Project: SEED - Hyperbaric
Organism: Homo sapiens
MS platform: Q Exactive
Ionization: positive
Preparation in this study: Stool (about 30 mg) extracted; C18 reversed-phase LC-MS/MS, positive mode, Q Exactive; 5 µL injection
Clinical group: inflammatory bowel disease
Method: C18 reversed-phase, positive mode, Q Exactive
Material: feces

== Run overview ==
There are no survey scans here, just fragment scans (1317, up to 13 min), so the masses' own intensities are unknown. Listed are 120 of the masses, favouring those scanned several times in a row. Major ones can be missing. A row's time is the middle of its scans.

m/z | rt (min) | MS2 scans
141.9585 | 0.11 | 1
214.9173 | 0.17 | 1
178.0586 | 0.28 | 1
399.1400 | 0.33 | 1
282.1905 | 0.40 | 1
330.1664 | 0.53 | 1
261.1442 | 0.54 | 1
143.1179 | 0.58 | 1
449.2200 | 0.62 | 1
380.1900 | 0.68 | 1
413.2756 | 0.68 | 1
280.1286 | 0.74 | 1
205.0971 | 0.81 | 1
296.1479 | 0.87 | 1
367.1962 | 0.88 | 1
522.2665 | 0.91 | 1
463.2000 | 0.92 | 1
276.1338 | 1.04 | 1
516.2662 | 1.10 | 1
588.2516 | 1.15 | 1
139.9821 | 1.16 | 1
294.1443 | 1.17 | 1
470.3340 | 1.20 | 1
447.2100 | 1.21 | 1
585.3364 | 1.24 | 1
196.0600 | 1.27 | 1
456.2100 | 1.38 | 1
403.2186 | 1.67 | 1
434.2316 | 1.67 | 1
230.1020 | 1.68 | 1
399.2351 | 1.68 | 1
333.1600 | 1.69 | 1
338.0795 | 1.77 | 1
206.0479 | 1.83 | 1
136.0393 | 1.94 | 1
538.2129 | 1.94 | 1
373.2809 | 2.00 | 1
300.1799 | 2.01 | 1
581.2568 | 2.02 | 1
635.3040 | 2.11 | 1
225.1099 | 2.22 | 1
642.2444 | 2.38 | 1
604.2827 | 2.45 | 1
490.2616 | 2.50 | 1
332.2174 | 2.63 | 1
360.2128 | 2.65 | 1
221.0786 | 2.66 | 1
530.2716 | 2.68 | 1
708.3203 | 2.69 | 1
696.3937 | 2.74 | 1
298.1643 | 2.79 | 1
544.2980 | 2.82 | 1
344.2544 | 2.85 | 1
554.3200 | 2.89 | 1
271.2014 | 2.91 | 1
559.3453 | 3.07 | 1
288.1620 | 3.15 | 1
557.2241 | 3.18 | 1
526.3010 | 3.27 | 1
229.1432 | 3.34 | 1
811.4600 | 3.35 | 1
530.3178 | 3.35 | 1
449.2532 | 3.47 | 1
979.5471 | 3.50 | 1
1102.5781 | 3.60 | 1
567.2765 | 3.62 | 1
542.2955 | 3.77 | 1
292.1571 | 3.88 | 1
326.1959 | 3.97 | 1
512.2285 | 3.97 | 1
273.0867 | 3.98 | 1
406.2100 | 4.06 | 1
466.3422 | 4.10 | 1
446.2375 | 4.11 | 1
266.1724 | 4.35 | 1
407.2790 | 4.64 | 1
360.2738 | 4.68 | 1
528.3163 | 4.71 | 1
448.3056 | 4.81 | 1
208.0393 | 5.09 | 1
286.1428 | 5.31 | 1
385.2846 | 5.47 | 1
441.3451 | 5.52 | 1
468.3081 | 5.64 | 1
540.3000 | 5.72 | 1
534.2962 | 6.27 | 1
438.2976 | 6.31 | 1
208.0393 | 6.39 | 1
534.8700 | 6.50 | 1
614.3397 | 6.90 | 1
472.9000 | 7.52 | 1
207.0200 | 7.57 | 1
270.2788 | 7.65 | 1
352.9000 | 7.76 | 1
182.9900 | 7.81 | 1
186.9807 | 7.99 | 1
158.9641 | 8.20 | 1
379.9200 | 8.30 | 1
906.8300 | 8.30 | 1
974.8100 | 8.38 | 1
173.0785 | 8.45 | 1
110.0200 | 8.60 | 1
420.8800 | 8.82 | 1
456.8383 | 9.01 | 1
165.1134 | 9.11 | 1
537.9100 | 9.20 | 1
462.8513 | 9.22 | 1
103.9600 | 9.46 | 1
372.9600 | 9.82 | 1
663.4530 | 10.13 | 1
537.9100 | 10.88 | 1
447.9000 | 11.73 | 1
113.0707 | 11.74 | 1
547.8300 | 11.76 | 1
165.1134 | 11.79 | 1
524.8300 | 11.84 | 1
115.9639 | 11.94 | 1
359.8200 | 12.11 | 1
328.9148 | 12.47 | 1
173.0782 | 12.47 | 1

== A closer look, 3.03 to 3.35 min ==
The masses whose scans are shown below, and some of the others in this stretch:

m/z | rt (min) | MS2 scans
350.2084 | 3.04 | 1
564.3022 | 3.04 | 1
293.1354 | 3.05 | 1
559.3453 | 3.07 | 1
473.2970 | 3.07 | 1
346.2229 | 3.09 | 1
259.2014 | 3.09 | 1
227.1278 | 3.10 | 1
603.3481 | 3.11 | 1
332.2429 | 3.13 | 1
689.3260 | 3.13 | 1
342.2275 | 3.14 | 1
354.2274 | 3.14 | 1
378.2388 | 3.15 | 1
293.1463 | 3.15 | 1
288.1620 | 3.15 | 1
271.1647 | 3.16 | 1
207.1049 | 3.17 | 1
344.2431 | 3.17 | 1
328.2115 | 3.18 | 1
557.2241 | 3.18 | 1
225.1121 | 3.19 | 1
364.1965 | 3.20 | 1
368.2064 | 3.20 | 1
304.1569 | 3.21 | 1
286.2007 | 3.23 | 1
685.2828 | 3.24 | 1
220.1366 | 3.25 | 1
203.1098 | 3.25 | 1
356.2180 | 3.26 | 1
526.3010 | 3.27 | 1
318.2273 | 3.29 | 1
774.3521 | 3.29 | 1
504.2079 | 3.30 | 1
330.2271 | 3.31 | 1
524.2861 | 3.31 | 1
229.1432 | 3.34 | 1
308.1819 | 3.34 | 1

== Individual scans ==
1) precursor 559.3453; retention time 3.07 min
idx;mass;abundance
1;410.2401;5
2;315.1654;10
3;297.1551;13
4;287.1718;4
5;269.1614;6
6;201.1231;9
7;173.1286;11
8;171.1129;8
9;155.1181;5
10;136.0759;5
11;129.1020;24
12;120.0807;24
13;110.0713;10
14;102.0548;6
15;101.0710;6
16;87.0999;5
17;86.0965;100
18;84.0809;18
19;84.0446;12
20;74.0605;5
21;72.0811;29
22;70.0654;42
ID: C25H47N6O8+; most likely C25H46N6O8 as [M+H]+. No structure assigned. Confidence 0.90.
Fragment ions: 70.0654: C4H8N+; 72.0811: C4H10N+; 74.0605: C3H8NO+; 84.0446: C4H6NO+; 84.0809: C5H10N+; 86.0965: C5H12N+; 101.0710: C4H9N2O+; 102.0548: C4H8NO2+; 110.0713: C5H8N3+; 120.0807: C8H10N+; 129.1020: C6H13N2O+; 136.0759: C8H10NO+; 155.1181: C8H15N2O+; 171.1129: C8H15N2O2+; 173.1286: C8H17N2O2+; 201.1231: C9H17N2O3+; 269.1614: C12H21N4O3+; 287.1718: C12H23N4O4+; 315.1654: C13H23N4O5+; 410.2401: C19H32N5O5+

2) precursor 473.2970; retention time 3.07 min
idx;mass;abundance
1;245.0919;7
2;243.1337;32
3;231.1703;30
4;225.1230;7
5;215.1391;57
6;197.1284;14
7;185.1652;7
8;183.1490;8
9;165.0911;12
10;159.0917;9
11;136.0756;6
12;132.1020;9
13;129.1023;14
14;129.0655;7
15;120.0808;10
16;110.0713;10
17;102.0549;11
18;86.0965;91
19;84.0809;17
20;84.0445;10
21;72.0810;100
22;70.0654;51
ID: C22H41N4O7+; most likely C22H40N4O7 as [M+H]+. No structure assigned. Confidence 0.95.
Fragment ions: 70.0654: C4H8N+; 72.0810: C4H10N+; 84.0445: C4H6NO+; 84.0809: C5H10N+; 86.0965: C5H12N+; 102.0549: C4H8NO2+; 110.0713: C5H8N3+; 120.0808: C8H10N+; 129.0655: C5H9N2O2+; 129.1023: C6H13N2O+; 132.1020: C6H14NO2+; 136.0756: C8H10NO+; 159.0917: C10H11N2+; 165.0911: C10H13O2+; 183.1490: C10H19N2O+; 185.1652: C10H21N2O+; 197.1284: C10H17N2O2+; 215.1391: C10H19N2O3+; 225.1230: C11H17N2O3+; 231.1703: C11H23N2O3+; 243.1337: C11H19N2O4+; 245.0919: C13H13N2O3+

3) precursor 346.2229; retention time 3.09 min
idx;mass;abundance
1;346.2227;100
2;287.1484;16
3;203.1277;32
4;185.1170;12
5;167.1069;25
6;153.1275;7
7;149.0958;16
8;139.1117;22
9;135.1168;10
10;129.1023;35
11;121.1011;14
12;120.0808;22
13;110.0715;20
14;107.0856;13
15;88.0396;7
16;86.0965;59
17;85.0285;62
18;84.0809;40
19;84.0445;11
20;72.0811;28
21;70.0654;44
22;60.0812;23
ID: A weak lead: CAR 10:1;O2, C17H31NO6, [M+H]+. A better scan would help confirm this. Confidence 0.60.
Fragment ions: 60.0812: C3H10N+; 70.0654: C4H8N+; 72.0811: C4H10N+; 84.0445: C4H6NO+; 84.0809: C5H10N+; 85.0285: C4H5O2+; 86.0965: C5H12N+; 88.0396: C3H6NO2+; 107.0856: C8H11+; 120.0808: C8H10N+; 121.1011: C9H13+; 135.1168: C10H15+; 139.1117: C9H15O+; 149.0958: C10H13O+; 153.1275: C10H17O+; 167.1069: C10H15O2+; 185.1170: C10H17O3+; 203.1277: C10H19O4+; 287.1484: C14H23O6+ loss of C3H9N; 346.2227: precursor

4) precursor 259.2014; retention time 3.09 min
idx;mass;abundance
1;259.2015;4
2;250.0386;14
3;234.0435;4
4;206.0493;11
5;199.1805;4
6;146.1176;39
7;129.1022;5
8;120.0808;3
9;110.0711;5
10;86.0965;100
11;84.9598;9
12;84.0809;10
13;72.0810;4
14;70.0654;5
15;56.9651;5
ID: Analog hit: H-Leu-Ile-OH | CCC(C)C(NC(=O)C(N)CC(C)C)C(=O)O | [M+H]+ | delta +14.0157 | +CH2. 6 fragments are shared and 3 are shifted. That gives C13H26N2O3 ([M+H]+). The formula is firmer than the structure.
Fragment ions: 70.0654: C4H8N+; 72.0810: C4H10N+; 84.0809: C5H10N+; 86.0965: C5H12N+; 120.0808: C8H10N+; 129.1022: C6H13N2O+; 146.1176: C7H16NO2+; 199.1805: C11H23N2O+ loss of C2H4O2; 259.2015: precursor

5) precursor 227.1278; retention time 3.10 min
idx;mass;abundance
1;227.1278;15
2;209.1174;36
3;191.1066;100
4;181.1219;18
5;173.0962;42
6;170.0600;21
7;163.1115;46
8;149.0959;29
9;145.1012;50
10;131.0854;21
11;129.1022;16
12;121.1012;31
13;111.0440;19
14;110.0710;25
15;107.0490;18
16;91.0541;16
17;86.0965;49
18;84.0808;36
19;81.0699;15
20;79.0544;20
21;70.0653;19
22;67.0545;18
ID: Losses from the precursor: H2O to 209.1174, 2 H2O to 191.1066, 3 H2O to 173.0962, CH2O2 + H2O to 163.1115. Small ions: 163.1115 C11H15O+, 149.0959 C10H13O+, 121.1012 C9H13+, 111.0440 C6H7O2+, 110.0710 C5H8N3+, 107.0490 C7H7O+, 91.0541 C7H7+, 86.0965 C5H12N+, 84.0808 C5H10N+, 81.0699 C6H9+, 79.0544 C6H7+, 70.0653 C4H8N+, 67.0545 C5H7+. Formula: undetermined. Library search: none.

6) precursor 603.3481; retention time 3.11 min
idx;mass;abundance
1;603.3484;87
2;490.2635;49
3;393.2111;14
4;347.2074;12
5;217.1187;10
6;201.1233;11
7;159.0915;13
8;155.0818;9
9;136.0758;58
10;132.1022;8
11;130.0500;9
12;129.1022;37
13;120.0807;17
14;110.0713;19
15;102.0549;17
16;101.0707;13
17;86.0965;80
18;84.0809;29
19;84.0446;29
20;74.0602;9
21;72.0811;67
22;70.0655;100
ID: Small ions: 159.0915 C10H11N2+, 155.0818 C7H11N2O2+, 136.0758 C8H10NO+, 132.1022 C6H14NO2+, 130.0500 C5H8NO3+, 129.1022 C6H13N2O+, 120.0807 C8H10N+, 110.0713 C5H8N3+, 102.0549 C4H8NO2+, 101.0707 C4H9N2O+, 86.0965 C5H12N+, 84.0809 C5H10N+, 84.0446 C4H6NO+, 74.0602 C3H8NO+, 72.0811 C4H10N+, 70.0655 C4H8N+. Tentative formulas, best first: C29H51N2O11+ 0.31. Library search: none.

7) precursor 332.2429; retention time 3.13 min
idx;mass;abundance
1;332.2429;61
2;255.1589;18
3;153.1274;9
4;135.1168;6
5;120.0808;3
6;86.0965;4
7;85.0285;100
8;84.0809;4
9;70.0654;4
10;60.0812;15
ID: acylcarnitine; CAR 10:0;O; C17H33NO5; [M+H]+. Only the carbons, unsaturation and extra oxygens of the chain are known.
Fragment ions: 60.0812: C3H10N+; 70.0654: C4H8N+; 85.0285: C4H5O2+; 135.1168: C10H15+; 153.1274: C10H17O+; 255.1589: C14H23O4+; 332.2429: precursor

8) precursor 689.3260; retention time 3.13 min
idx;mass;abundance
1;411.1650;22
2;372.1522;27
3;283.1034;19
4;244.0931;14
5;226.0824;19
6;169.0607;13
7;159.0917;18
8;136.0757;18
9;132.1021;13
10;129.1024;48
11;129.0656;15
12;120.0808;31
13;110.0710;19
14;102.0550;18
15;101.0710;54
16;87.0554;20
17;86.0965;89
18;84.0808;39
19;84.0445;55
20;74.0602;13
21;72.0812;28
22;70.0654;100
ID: Small ions: 169.0607 C7H9N2O3+, 159.0917 C10H11N2+, 136.0757 C8H10NO+, 132.1021 C6H14NO2+, 129.1024 C6H13N2O+, 129.0656 C5H9N2O2+, 120.0808 C8H10N+, 110.0710 C5H8N3+, 102.0550 C4H8NO2+, 101.0710 C4H9N2O+, 87.0554 C3H7N2O+, 86.0965 C5H12N+, 84.0808 C5H10N+, 84.0445 C4H6NO+, 74.0602 C3H8NO+, 72.0812 C4H10N+, 70.0654 C4H8N+. Formula: undetermined. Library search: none.

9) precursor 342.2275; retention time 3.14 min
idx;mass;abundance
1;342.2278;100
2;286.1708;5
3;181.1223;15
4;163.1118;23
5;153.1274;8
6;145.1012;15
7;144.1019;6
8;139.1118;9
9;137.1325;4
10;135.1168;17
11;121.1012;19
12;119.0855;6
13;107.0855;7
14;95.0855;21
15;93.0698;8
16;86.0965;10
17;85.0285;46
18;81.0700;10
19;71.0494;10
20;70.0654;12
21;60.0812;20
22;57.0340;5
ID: [M+H]+ of CAR 11:2;O, C18H31NO5 (rule-based lipid annotation). The places of the oxygens and of any double bond are not determined.
Fragment ions: 57.0340: C3H5O+; 60.0812: C3H10N+; 70.0654: C4H8N+; 71.0494: C4H7O+; 81.0700: C6H9+; 85.0285: C4H5O2+; 86.0965: C5H12N+; 93.0698: C7H9+; 95.0855: C7H11+; 107.0855: C8H11+; 119.0855: C9H11+; 121.1012: C9H13+; 135.1168: C10H15+; 137.1325: C10H17+; 139.1118: C9H15O+; 144.1019: C7H14NO2+; 145.1012: C11H13+; 153.1274: C10H17O+; 163.1118: C11H15O+; 181.1223: C11H17O2+; 342.2278: precursor

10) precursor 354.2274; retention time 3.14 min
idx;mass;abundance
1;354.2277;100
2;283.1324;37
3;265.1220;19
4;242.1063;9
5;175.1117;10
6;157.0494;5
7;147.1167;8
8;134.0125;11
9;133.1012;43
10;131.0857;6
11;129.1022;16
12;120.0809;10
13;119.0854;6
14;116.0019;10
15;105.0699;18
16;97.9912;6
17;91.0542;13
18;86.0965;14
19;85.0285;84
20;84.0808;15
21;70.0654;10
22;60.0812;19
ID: Level 3: CAR 12:3;O | C19H31NO5 | [M+H]+. Only the carbons, unsaturation and extra oxygens of the chain are known.
Fragment ions: 60.0812: C3H10N+; 70.0654: C4H8N+; 84.0808: C5H10N+; 85.0285: C4H5O2+; 86.0965: C5H12N+; 91.0542: C7H7+; 105.0699: C8H9+; 119.0854: C9H11+; 120.0809: C8H10N+; 131.0857: C10H11+; 133.1012: C10H13+; 147.1167: C11H15+; 157.0494: C7H9O4+; 175.1117: C12H15O+; 354.2277: precursor

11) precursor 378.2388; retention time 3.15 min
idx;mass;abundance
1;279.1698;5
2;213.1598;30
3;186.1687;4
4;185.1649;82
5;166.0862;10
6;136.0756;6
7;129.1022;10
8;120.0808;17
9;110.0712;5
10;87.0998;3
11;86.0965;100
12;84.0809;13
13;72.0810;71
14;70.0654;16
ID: [M+H]+ of C20H31N3O4; a weak lead is Leu-Val-Phe, CC(C)CC(N)C(=O)NC(C(=O)NC(Cc1ccccc1)C(=O)O)C(C)C or something close to it. Confidence 0.52. Class: Polypeptides.
Ranked candidates for C20H31N3O4 [M+H]+: Leu-Val-Phe, CC(C)CC(N)C(=O)NC(C(=O)NC(Cc1ccccc1)C(=O)O)C(C)C: 18%; Ile-Val-Phe, CCC(C)C(N)C(=O)NC(C(=O)NC(Cc1ccccc1)C(=O)O)C(C)C: 9%; Val-Ile-Phe, CCC(C)C(NC(=O)C(N)C(C)C)C(=O)NC(Cc1ccccc1)C(=O)O: 3%; something else: 70%
Fragment ions: 70.0654: C4H8N+; 72.0810: C4H10N+; 84.0809: C5H10N+; 86.0965: C5H12N+; 110.0712: C5H8N3+; 120.0808: C8H10N+; 129.1022: C6H13N2O+; 136.0756: C8H10NO+; 166.0862: C9H12NO2+; 185.1649: C10H21N2O+; 213.1598: C11H21N2O2+; 279.1698: C15H23N2O3+ loss of C5H9NO

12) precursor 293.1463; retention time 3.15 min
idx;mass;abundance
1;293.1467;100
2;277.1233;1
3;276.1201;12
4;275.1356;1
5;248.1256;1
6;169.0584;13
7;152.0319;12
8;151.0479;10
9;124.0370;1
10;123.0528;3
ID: A weak lead: FA 8:1 amide of glutamine, C13H22N2O4, [M+Na]+. Confidence 0.57.
Fragment ions: 123.0528: C4H8N2NaO+; 124.0370: C4H7NNaO2+; 151.0479: C5H8N2NaO2+; 152.0319: C5H7NNaO3+; 169.0584: C5H10N2NaO3+; 248.1256: C12H19NNaO3+ loss of CH3NO; 275.1356: C13H20N2NaO3+ loss of H2O; 276.1201: C13H19NNaO4+ loss of NH3; 293.1467: precursor

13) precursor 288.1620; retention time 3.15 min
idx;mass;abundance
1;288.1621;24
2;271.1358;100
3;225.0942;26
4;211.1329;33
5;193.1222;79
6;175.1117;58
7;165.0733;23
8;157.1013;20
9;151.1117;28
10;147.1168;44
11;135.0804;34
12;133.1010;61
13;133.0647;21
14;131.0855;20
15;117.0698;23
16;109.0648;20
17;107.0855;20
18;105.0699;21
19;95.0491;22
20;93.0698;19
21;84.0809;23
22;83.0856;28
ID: Losses from the precursor: NH3 to 271.1358. Tentative formulas, best first: C14H26NO3S+ 0.88. If C14H26NO3S+: assigned ions: 271.1358 C14H23O3S+, 225.0942 C12H17O2S+, 211.1329 C12H19O3+, 193.1222 C12H17O2+, 175.1117 C12H15O+, 157.1013 C12H13+, 151.1117 C10H15O+, 147.1168 C11H15+, 135.0804 C9H11O+, 133.1010 C10H13+, 133.0647 C9H9O+, 131.0855 C10H11+, 117.0698 C9H9+, 109.0648 C7H9O+, 107.0855 C8H11+, 105.0699 C8H9+, 95.0491 C6H7O+, 93.0698 C7H9+, 83.0856 C6H11+. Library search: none.

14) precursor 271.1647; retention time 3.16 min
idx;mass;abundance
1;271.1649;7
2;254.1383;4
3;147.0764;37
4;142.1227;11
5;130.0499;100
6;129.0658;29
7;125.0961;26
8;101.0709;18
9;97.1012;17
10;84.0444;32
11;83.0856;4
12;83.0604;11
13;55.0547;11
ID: Comes out with scan 12, and together they fit one molecule, C13H22N2O4, as [M+Na]+ there and [M+H]+ here. So this ion is probably C13H23N2O4+.
Fragment ions: 55.0547: C4H7+; 83.0604: C4H7N2+; 83.0856: C6H11+; 84.0444: C4H6NO+; 97.1012: C7H13+; 101.0709: C4H9N2O+; 125.0961: C8H13O+; 129.0658: C5H9N2O2+; 130.0499: C5H8NO3+; 142.1227: C8H16NO+; 147.0764: C5H11N2O3+; 254.1383: C13H20NO4+ loss of NH3; 271.1649: precursor

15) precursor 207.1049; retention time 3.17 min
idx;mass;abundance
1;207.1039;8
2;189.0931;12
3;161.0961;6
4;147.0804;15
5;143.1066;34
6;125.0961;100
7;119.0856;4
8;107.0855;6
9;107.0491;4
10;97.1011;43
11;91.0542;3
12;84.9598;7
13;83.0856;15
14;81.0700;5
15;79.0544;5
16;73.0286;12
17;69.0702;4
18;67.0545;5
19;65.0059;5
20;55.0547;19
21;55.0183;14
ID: Composition C9H19O3S+; not identified further. Confidence 0.97.
Fragment ions: 55.0183: C3H3O+; 55.0547: C4H7+; 65.0059: CH5OS+; 67.0545: C5H7+; 73.0286: C3H5O2+; 79.0544: C6H7+; 81.0700: C6H9+; 83.0856: C6H11+; 97.1011: C7H13+; 107.0855: C8H11+; 119.0856: C9H11+; 125.0961: C8H13O+; 143.1066: C8H15O2+ loss of CH4OS; 207.1039: precursor

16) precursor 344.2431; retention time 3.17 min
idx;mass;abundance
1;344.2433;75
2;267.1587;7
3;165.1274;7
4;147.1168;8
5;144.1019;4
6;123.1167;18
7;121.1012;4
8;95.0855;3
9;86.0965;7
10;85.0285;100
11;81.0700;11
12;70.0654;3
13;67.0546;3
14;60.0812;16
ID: Fragments are those of a acylcarnitine. Mass fits CAR 11:1;O, C18H33NO5, as [M+H]+. Only the carbons, unsaturation and extra oxygens of the chain are known.
Fragment ions: 60.0812: C3H10N+; 81.0700: C6H9+; 85.0285: C4H5O2+; 86.0965: C5H12N+; 123.1167: C9H15+; 144.1019: C7H14NO2+; 147.1168: C11H15+; 165.1274: C11H17O+; 267.1587: C15H23O4+; 344.2433: precursor

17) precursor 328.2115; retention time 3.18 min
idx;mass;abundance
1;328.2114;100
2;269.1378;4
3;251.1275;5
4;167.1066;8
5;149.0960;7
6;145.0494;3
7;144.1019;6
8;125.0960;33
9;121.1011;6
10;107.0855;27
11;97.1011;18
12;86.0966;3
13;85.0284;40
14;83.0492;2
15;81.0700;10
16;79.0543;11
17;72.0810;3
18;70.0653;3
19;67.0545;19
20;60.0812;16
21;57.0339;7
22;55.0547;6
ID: Level 3: CAR 10:2;O | C17H29NO5 | [M+H]+.
Fragment ions: 55.0547: C4H7+; 57.0339: C3H5O+; 60.0812: C3H10N+; 67.0545: C5H7+; 70.0653: C4H8N+; 72.0810: C4H10N+; 79.0543: C6H7+; 81.0700: C6H9+; 83.0492: C5H7O+; 85.0284: C4H5O2+; 86.0966: C5H12N+; 97.1011: C7H13+; 107.0855: C8H11+; 121.1011: C9H13+; 125.0960: C8H13O+; 144.1019: C7H14NO2+; 145.0494: C6H9O4+; 149.0960: C10H13O+; 167.1066: C10H15O2+; 251.1275: C14H19O4+; 269.1378: C14H21O5+ loss of C3H9N; 328.2114: precursor

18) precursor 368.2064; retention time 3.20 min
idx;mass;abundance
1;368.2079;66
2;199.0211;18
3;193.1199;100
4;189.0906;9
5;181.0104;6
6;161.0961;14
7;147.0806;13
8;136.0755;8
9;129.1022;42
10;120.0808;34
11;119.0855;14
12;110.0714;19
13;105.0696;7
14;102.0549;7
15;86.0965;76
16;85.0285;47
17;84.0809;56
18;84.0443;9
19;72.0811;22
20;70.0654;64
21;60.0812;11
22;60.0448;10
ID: Small ions: 136.0755 C8H10NO+, 129.1022 C6H13N2O+, 120.0808 C8H10N+, 119.0855 C9H11+, 110.0714 C5H8N3+, 105.0696 C8H9+, 102.0549 C4H8NO2+, 86.0965 C5H12N+, 85.0285 C4H5O2+, 84.0809 C5H10N+, 84.0443 C4H6NO+, 72.0811 C4H10N+, 70.0654 C4H8N+, 60.0812 C3H10N+, 60.0448 C2H6NO+. Formula: undetermined. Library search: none.

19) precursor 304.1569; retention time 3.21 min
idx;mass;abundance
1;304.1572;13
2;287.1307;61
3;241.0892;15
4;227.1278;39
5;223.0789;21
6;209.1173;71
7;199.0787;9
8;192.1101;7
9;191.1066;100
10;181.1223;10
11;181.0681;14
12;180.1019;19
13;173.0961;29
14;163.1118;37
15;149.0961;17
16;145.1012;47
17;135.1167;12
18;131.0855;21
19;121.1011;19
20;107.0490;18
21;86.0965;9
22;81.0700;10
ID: Losses from the precursor: NH3 to 287.1307. Tentative formulas, best first: C14H26NO4S+ 0.62. If C14H26NO4S+: assigned ions: 287.1307 C14H23O4S+, 241.0892 C12H17O3S+, 227.1278 C12H19O4+, 223.0789 C12H15O2S+, 209.1173 C12H17O3+, 199.0787 C10H15O2S+, 191.1066 C12H15O2+, 181.1223 C11H17O2+, 180.1019 C10H14NO2+, 173.0961 C12H13O+, 163.1118 C11H15O+, 149.0961 C10H13O+, 145.1012 C11H13+, 135.1167 C10H15+, 131.0855 C10H11+, 121.1011 C9H13+, 107.0490 C7H7O+, 81.0700 C6H9+. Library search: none.

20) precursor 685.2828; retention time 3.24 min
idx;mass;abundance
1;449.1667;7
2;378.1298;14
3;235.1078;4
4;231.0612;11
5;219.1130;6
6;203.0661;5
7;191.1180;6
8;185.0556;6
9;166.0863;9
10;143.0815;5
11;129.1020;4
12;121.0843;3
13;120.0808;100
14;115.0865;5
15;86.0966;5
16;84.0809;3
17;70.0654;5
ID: Best ion formula, uncertain: C32H41N6O11+. Confidence 0.55.
Ranked candidates for C32H40N6O11 [M+H]+: CC(NC(=O)C(N)Cc1ccccc1)C(=O)NC(CC(=O)O)C(=O)NC(C)C(=O)NC(CC(=O)O)C(=O)NC(Cc1ccccc1)C(=O)O (in silico): 9%; CC(NC(=O)C(C)NC(=O)C(CC(=O)O)NC(=O)C(N)CC(=O)O)C(=O)NC(Cc1ccccc1)C(=O)NC(Cc1ccccc1)C(=O)O: 7%; something else: 84%
Fragment ions: 70.0654: C4H8N+; 86.0966: C5H12N+; 115.0865: C5H11N2O+; 120.0808: C8H10N+; 143.0815: C6H11N2O2+; 166.0863: C9H12NO2+; 185.0556: C7H9N2O4+; 191.1180: C11H15N2O+; 203.0661: C7H11N2O5+; 219.1130: C12H15N2O2+; 231.0612: C8H11N2O6+; 378.1298: C17H20N3O7+; 449.1667: C20H25N4O8+

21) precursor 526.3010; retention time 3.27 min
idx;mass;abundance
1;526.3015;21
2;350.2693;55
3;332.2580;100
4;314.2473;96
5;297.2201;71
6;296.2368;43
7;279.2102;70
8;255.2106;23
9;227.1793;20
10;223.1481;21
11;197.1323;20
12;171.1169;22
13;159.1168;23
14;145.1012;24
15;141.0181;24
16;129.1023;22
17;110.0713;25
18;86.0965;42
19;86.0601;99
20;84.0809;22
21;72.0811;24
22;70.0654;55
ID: C27H44NO9+; most likely C27H43NO9 as [M+H]+. No structure assigned. Confidence 0.86. Class: Steroids and steroid derivatives.
Fragment ions: 70.0654: C4H8N+; 72.0811: C4H10N+; 84.0809: C5H10N+; 86.0601: C4H8NO+; 86.0965: C5H12N+; 141.0181: C6H5O4+; 145.1012: C11H13+; 159.1168: C12H15+; 171.1169: C13H15+; 197.1323: C15H17+; 223.1481: C17H19+; 227.1793: C17H23+; 255.2106: C19H27+; 279.2102: C21H27+; 296.2368: C21H30N+; 297.2201: C21H29O+; 314.2473: C21H32NO+; 332.2580: C21H34NO2+; 350.2693: C21H36NO3+; 526.3015: precursor

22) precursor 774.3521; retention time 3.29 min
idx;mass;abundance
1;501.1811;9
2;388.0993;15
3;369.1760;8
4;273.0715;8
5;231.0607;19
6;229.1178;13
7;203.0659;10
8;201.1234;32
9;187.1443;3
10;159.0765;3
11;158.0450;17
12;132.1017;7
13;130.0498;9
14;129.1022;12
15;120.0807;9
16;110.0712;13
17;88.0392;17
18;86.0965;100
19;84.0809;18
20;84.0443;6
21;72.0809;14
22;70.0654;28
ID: C32H52N7O15+; most likely C32H51N7O15 as [M+H]+. No structure assigned. A better scan would help confirm this. Confidence 0.79.
Fragment ions: 70.0654: C4H8N+; 72.0809: C4H10N+; 84.0443: C4H6NO+; 84.0809: C5H10N+; 86.0965: C5H12N+; 88.0392: C3H6NO2+; 110.0712: C5H8N3+; 120.0807: C8H10N+; 129.1022: C6H13N2O+; 130.0498: C5H8NO3+; 132.1017: C6H14NO2+; 158.0450: C6H8NO4+; 201.1234: C9H17N2O3+; 203.0659: C7H11N2O5+; 229.1178: C10H17N2O4+; 231.0607: C8H11N2O6+; 273.0715: C10H13N2O7+

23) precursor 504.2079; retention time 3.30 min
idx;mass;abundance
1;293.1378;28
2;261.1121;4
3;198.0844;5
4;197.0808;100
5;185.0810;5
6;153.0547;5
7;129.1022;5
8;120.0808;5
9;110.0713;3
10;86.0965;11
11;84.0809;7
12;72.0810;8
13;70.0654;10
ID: Small ions: 120.0808 C8H10N+, 86.0965 C5H12N+, 84.0809 C5H10N+, 72.0810 C4H10N+, 70.0654 C4H8N+. Formula: undetermined. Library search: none.

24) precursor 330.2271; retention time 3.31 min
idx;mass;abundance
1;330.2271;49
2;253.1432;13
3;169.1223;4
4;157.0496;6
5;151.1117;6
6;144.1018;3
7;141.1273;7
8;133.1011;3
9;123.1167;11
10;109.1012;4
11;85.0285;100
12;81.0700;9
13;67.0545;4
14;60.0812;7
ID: Level 3: CAR 10:1;O | C17H31NO5 | [M+H]+.
Fragment ions: 60.0812: C3H10N+; 67.0545: C5H7+; 81.0700: C6H9+; 85.0285: C4H5O2+; 109.1012: C8H13+; 123.1167: C9H15+; 141.1273: C9H17O+; 151.1117: C10H15O+; 157.0496: C7H9O4+; 253.1432: C14H21O4+; 330.2271: precursor

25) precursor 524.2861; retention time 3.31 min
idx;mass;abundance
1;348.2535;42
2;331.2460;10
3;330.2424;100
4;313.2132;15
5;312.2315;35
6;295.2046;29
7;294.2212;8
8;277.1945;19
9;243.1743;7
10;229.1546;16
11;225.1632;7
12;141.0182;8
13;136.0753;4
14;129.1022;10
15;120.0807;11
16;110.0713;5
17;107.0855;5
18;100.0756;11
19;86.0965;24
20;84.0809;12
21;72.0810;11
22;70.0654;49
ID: Best ion formula, uncertain: C27H42NO9+. Confidence 0.70.
Fragment ions: 70.0654: C4H8N+; 72.0810: C4H10N+; 84.0809: C5H10N+; 86.0965: C5H12N+; 100.0756: C5H10NO+; 107.0855: C8H11+; 120.0807: C8H10N+; 136.0753: C8H10NO+; 141.0182: C6H5O4+; 225.1632: C17H21+; 243.1743: C17H23O+; 277.1945: C21H25+; 294.2212: C21H28N+; 295.2046: C21H27O+; 312.2315: C21H30NO+; 330.2424: C21H32NO2+; 348.2535: C21H34NO3+

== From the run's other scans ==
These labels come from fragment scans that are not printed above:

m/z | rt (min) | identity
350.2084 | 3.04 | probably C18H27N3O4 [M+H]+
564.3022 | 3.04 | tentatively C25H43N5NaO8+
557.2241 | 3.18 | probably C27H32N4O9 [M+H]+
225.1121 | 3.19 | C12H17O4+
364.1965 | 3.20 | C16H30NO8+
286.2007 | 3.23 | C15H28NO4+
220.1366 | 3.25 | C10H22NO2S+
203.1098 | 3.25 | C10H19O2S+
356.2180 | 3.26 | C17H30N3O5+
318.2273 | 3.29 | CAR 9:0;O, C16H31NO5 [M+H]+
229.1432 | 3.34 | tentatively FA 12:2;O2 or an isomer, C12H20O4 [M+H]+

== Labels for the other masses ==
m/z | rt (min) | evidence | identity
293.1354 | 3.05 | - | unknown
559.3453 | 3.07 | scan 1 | probably C25H46N6O8 [M+H]+
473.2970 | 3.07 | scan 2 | probably C22H40N4O7 [M+H]+
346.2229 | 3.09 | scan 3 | tentatively CAR 10:1;O2, C17H31NO6 [M+H]+
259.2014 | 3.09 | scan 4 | probably C13H26N2O3 [M+H]+
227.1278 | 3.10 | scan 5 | unknown
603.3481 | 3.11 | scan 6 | unknown
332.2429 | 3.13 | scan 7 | CAR 10:0;O, C17H33NO5 [M+H]+
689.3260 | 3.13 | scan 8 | unknown
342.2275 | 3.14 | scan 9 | CAR 11:2;O, C18H31NO5 [M+H]+
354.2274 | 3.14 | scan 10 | CAR 12:3;O, C19H31NO5 [M+H]+
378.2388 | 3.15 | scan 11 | tentatively Leu-Val-Phe or an isomer, C20H31N3O4 [M+H]+
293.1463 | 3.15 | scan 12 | tentatively FA 8:1 amide of glutamine, C13H22N2O4 [M+Na]+
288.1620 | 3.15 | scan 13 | unknown
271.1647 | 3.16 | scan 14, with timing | probably [M+H]+ of the molecule that gives 293.1463 (tentatively FA 8:1 amide of glutamine)
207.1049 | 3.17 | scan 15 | C9H19O3S+
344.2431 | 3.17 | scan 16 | CAR 11:1;O, C18H33NO5 [M+H]+
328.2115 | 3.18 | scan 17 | CAR 10:2;O, C17H29NO5 [M+H]+
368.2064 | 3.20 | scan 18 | unknown
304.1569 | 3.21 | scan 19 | unknown
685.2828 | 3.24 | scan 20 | tentatively C32H41N6O11+
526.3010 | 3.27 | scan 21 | probably C27H43NO9 [M+H]+
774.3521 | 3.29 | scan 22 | probably C32H51N7O15 [M+H]+
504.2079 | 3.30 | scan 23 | unknown
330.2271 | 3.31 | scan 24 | CAR 10:1;O, C17H31NO5 [M+H]+
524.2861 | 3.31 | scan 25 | tentatively C27H42NO9+
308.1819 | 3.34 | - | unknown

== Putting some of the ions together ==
- At 3.15 min, 2 masses probably come from one molecule, tentatively FA 8:1 amide of glutamine (C13H22N2O4): 293.1463 [M+Na]+ and 271.1647 [M+H]+.